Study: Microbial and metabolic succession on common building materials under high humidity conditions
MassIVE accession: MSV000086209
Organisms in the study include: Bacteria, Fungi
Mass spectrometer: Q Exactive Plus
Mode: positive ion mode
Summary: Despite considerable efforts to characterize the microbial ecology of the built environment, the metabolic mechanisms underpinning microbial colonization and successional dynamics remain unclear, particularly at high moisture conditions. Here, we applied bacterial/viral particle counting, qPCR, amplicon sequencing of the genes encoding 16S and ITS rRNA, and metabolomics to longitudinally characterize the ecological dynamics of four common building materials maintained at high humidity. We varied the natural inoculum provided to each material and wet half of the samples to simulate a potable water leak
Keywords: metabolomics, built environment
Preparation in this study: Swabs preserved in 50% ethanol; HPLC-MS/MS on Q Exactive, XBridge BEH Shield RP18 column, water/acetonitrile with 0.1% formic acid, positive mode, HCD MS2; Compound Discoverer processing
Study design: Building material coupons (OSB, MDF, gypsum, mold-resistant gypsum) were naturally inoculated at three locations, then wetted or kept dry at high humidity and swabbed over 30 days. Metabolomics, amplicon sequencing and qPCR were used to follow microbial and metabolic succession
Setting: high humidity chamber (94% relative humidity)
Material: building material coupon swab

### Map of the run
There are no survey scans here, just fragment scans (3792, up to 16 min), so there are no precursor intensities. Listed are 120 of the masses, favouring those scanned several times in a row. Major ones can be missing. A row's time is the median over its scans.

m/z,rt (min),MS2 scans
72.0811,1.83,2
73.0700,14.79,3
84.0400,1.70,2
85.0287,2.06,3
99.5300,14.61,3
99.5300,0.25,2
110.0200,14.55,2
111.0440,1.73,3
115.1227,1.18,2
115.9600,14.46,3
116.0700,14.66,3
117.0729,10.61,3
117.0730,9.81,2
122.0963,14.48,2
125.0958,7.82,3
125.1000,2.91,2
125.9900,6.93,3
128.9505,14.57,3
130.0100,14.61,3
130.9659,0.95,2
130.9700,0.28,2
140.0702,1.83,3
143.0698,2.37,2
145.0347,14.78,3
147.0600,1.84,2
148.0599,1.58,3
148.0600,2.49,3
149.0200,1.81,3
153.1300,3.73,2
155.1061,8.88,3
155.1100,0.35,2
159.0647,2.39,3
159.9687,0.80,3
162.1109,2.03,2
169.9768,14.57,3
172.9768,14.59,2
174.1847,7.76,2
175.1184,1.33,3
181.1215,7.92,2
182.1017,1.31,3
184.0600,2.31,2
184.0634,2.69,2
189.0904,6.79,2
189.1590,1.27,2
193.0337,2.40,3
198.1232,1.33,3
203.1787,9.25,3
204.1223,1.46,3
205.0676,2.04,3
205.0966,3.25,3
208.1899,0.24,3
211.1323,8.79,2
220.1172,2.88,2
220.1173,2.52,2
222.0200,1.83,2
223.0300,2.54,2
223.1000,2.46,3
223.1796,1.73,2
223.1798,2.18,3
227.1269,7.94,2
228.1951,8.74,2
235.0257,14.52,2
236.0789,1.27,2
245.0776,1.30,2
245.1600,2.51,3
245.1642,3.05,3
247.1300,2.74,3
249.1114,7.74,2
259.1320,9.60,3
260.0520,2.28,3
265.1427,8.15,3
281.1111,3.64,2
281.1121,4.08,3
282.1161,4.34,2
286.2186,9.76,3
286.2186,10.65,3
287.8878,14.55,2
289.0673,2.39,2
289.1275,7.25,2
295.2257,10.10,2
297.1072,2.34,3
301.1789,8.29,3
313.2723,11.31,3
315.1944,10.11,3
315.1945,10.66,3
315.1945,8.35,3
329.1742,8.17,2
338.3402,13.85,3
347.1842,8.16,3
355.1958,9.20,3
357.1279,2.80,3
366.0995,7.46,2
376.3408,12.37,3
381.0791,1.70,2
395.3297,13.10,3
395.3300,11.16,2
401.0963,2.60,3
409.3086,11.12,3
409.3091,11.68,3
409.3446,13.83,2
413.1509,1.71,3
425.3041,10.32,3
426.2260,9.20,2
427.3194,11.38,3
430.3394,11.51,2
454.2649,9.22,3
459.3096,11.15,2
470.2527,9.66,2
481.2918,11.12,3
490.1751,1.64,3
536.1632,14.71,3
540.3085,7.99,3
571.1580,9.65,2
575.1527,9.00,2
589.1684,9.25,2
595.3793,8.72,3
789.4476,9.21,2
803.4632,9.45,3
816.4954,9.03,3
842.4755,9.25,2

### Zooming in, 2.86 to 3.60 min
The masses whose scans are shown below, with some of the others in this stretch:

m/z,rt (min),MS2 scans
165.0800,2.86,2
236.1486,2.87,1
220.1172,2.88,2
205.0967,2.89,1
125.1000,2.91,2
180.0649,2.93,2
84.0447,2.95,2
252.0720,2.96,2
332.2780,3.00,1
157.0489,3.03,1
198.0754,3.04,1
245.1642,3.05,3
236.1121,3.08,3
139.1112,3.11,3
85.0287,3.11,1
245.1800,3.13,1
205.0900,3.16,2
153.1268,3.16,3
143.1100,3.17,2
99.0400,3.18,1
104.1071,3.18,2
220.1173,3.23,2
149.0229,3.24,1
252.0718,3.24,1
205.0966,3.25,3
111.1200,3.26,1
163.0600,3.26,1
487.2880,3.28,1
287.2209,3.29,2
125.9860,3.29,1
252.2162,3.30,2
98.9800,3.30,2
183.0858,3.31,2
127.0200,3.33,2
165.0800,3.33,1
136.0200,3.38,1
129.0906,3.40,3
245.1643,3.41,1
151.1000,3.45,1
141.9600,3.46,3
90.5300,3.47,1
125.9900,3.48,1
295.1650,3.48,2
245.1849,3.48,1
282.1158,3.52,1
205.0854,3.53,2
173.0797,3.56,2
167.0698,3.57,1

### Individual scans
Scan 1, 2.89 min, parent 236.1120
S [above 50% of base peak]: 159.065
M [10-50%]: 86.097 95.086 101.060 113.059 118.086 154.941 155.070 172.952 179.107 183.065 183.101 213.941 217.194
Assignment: Ion formula probably C9H18NO6+. Estimated probability 0.89.
Fragment ions:
183.065: C9H11O4+ (2 H2O + NH3 lost)
159.065: C7H11O4+ (C2H7NO2 lost)
155.070: C8H11O3+
113.059: C6H9O2+
101.060: C5H9O2+
95.086: C7H11+
Possible structures for C9H14O6 [M+NH4]+ (probability):
triacetin, CC(=O)OCC(COC(C)=O)OC(C)=O, p=0.35
not listed, p=0.65

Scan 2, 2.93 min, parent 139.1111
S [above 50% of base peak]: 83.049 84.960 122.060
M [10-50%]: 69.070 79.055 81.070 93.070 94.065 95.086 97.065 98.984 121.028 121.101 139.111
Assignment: The ion is C9H15O+. Some main peaks are unassigned, so the spectrum may be mixed.

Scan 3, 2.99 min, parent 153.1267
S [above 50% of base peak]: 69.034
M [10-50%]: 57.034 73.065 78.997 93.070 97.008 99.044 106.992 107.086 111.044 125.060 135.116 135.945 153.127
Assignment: C10H17O+; most likely C10H16O as [M+H]+. No structure assigned. Estimated probability 0.73.
Fragment ions:
153.127: precursor
135.116: C10H15+ (H2O lost)
107.086: C8H11+ (C2H6O lost)
93.070: C7H9+ (C3H8O lost)
73.065: C4H9O+ (C6H8 lost)
69.034: C4H5O+ (C6H12 lost)
57.034: C3H5O+ (C7H12 lost)
Possible structures for C10H16O [M+H]+ (probability):
Pinocarveol, C=C1C(O)CC2CC1C2(C)C, p=0.04
Pulegone, CC(C)=C1CCC(C)CC1=O, p=0.04
Myrtenol, CC1(C)C2CC=C(CO)C1C2, p=0.03
Fenchone, CC12CCC(C1)C(C)(C)C2=O, p=0.03
not listed, p=0.86

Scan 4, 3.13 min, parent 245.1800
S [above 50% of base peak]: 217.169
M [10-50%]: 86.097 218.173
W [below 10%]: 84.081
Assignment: Small ions: 86.097 C5H12N+, 84.081 C5H10N+. Commonly read as 86.097 (leucine or isoleucine immonium), though other structures fit. No formula scored well. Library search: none.

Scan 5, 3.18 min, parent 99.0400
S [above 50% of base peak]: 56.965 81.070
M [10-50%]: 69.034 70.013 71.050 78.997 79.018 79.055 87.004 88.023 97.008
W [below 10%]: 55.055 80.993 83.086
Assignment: No formula scored well. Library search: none.

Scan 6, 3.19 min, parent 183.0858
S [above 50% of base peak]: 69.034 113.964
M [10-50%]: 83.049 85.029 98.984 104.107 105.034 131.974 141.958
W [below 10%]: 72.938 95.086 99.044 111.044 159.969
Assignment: The ion is C6H15O6+. Some main peaks are unassigned, so the spectrum may be mixed.

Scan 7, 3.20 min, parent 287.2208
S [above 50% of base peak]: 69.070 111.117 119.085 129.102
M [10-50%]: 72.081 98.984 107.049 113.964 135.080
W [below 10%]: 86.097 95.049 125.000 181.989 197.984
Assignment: Small ions: 111.117 C8H15+, 86.097 C5H12N+, 72.081 C4H10N+, 69.070 C5H9+. No formula scored well. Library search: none.

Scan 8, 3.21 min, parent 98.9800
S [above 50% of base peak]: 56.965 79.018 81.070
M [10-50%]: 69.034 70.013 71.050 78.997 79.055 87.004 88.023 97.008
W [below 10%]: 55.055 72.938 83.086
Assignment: No formula scored well. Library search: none.

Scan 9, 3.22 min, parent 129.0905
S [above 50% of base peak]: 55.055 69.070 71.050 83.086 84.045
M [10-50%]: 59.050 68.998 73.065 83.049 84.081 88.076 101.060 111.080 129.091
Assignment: Mass differences fit H2O to 111.080, CH2O2 to 83.086, C2H6O to 83.049, C2H4O2 to 69.070. Small ions: 111.080 C7H11O+, 101.060 C5H9O2+, 88.076 C4H10NO+, 84.045 C4H6NO+, 83.086 C6H11+, 83.049 C5H7O+, 73.065 C4H9O+, 71.050 C4H7O+, 69.070 C5H9+. Commonly read as 84.045 (glutamate or glutamine fragment), though other structures fit. No formula scored well. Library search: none.

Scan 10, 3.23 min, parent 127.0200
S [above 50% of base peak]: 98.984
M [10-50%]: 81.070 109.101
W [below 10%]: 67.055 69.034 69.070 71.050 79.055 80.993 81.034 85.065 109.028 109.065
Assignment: Small ions: 67.055 C5H7+. No formula scored well. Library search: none.

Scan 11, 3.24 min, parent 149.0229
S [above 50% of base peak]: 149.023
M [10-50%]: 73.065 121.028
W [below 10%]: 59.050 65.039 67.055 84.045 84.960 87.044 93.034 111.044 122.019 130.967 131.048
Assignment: The ion is C8H5O3+.

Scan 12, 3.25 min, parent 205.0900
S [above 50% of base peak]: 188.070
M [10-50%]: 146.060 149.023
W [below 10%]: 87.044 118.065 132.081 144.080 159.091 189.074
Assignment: Small ions: 144.080 C10H10N+. No formula scored well. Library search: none.

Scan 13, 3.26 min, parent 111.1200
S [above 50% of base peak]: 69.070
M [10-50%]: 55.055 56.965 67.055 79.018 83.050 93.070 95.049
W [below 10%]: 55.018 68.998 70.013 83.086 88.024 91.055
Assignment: No formula scored well. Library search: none.

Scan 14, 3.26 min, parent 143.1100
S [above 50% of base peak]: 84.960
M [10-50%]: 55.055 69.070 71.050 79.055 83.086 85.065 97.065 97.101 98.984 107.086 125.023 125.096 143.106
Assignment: No formula scored well. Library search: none.

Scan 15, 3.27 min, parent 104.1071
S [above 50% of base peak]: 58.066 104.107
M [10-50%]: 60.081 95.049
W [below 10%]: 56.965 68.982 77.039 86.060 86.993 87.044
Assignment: [M]+ of C5H14NO, probably Choline, C[N+](C)(C)CCO. Estimated probability 0.72.
Fragment ions:
104.107: precursor
60.081: C3H10N+ protonated trimethylamine
58.066: C3H8N+ dimethyliminium
Possible structures for C5H14NO [M]+ (probability):
Choline, C[N+](C)(C)CCO, p=0.72
not listed, p=0.28

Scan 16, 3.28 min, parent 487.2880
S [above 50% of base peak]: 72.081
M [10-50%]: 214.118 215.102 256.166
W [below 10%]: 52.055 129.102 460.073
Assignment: Ion formula probably C21H39N6O7+. Estimated probability 0.65.
Fragment ions:
256.166: C12H22N3O3+
215.102: C9H15N2O4+
214.118: C9H16N3O3+
129.102: C6H13N2O+
72.081: C4H10N+

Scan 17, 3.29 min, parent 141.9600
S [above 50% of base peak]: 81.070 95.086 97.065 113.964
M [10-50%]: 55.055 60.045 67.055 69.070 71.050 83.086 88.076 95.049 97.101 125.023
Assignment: No formula scored well. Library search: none.

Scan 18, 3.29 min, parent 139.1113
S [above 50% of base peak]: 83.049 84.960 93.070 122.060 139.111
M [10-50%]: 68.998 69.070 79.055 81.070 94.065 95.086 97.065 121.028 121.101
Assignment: The ion is C9H15O+.

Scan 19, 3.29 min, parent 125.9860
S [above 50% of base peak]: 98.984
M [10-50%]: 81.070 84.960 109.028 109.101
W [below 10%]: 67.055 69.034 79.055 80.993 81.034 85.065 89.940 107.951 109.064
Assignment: No formula scored well. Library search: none.

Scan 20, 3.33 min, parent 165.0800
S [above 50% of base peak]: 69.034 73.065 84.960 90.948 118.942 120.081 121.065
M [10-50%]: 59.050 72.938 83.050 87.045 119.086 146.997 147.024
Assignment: Small ions: 121.065 C8H9O+, 120.081 C8H10N+, 119.086 C9H11+, 73.065 C4H9O+, 59.050 C3H7O+. Commonly read as 120.081 (phenylalanine immonium), though other structures fit. No formula scored well. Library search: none.

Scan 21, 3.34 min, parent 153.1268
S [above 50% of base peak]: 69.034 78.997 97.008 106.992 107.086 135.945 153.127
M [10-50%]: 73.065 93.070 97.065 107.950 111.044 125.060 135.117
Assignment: C10H17O+; most likely C10H16O as [M+H]+. No structure assigned.

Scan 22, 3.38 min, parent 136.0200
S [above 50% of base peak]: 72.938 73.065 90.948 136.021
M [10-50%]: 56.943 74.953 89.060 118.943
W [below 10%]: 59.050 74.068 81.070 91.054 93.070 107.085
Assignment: Small ions: 59.050 C3H7O+. No formula scored well. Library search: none.

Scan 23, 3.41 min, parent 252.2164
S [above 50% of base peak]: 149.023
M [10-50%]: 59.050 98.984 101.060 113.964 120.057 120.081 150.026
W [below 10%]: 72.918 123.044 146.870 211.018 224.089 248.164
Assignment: No formula scored well. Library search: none.

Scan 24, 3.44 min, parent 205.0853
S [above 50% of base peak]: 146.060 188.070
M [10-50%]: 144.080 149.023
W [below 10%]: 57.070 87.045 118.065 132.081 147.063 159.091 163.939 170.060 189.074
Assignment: The ion is C12H13O3+. A better scan would help confirm this. Some main peaks are unassigned, so the spectrum may be mixed.

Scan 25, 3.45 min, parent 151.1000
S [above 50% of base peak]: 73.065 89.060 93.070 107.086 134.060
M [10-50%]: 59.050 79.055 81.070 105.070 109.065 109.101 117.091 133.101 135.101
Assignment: Small ions: 109.101 C8H13+, 109.065 C7H9O+, 107.086 C8H11+, 105.070 C8H9+, 93.070 C7H9+, 81.070 C6H9+, 79.055 C6H7+. No formula scored well. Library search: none.

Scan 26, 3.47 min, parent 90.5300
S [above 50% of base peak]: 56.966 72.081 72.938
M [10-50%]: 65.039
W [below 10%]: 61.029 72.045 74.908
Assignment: No formula scored well. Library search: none.

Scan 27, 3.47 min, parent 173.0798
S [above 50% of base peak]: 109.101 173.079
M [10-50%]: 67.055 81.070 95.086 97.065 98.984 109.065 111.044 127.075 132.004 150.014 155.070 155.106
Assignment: Mass differences fit H2O to 155.070, CH2O2 to 127.075, CH2O2 + H2O to 109.065. Small ions: 155.070 C8H11O3+, 127.075 C7H11O2+, 111.044 C6H7O2+, 109.065 C7H9O+, 97.065 C6H9O+, 95.086 C7H11+, 81.070 C6H9+, 67.055 C5H7+. No formula scored well. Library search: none.

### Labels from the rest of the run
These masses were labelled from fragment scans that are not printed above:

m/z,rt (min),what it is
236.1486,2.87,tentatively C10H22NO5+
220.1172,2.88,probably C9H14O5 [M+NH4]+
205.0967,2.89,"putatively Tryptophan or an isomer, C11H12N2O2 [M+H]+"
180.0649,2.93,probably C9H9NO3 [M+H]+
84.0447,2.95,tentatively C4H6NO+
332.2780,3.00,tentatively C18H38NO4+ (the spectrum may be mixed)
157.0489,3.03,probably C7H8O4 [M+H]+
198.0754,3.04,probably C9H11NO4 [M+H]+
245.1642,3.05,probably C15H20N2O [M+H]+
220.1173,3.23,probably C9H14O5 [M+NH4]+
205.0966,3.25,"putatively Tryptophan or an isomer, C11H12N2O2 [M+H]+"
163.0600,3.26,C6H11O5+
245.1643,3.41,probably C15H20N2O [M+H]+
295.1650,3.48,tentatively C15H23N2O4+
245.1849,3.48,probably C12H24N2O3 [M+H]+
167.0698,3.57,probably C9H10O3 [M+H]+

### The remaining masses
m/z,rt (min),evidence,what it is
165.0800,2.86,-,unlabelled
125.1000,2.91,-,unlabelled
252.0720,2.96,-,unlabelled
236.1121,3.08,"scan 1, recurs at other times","tentatively C9H18NO6+ (perhaps background, or a peak's tail)"
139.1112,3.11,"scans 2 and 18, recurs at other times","probably C9H15O+ (the spectrum may be mixed) (perhaps background, or a peak's tail)"
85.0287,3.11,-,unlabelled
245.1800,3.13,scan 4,unlabelled
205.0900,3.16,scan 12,unlabelled
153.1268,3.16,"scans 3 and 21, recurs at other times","probably C10H16O [M+H]+ (perhaps background, or a peak's tail)"
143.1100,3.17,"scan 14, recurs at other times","unlabelled (perhaps background, or a peak's tail)"
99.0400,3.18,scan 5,unlabelled
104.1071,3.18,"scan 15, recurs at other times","likely Choline, C5H14NO [M]+ (perhaps background, or a peak's tail)"
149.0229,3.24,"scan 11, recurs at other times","probably C8H5O3+ (perhaps background, or a peak's tail)"
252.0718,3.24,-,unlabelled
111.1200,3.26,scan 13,unlabelled
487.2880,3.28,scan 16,tentatively C21H39N6O7+
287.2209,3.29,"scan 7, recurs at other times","unlabelled (perhaps background, or a peak's tail)"
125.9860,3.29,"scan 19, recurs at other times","unlabelled (perhaps background, or a peak's tail)"
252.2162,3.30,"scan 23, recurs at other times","unlabelled (perhaps background, or a peak's tail)"
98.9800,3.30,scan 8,unlabelled
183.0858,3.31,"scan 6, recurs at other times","probably C6H15O6+ (the spectrum may be mixed) (perhaps background, or a peak's tail)"
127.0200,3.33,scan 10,unlabelled
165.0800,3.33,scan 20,unlabelled
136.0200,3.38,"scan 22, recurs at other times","unlabelled (perhaps background, or a peak's tail)"
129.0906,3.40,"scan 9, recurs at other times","unlabelled (perhaps background, or a peak's tail)"
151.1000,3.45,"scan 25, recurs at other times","unlabelled (perhaps background, or a peak's tail)"
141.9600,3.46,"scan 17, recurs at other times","unlabelled (perhaps background, or a peak's tail)"
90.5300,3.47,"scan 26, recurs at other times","unlabelled (perhaps background, or a peak's tail)"
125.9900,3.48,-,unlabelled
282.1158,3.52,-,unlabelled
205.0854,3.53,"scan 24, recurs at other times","probably C12H13O3+ (the spectrum may be mixed) (perhaps background, or a peak's tail)"
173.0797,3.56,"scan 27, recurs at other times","unlabelled (perhaps background, or a peak's tail)"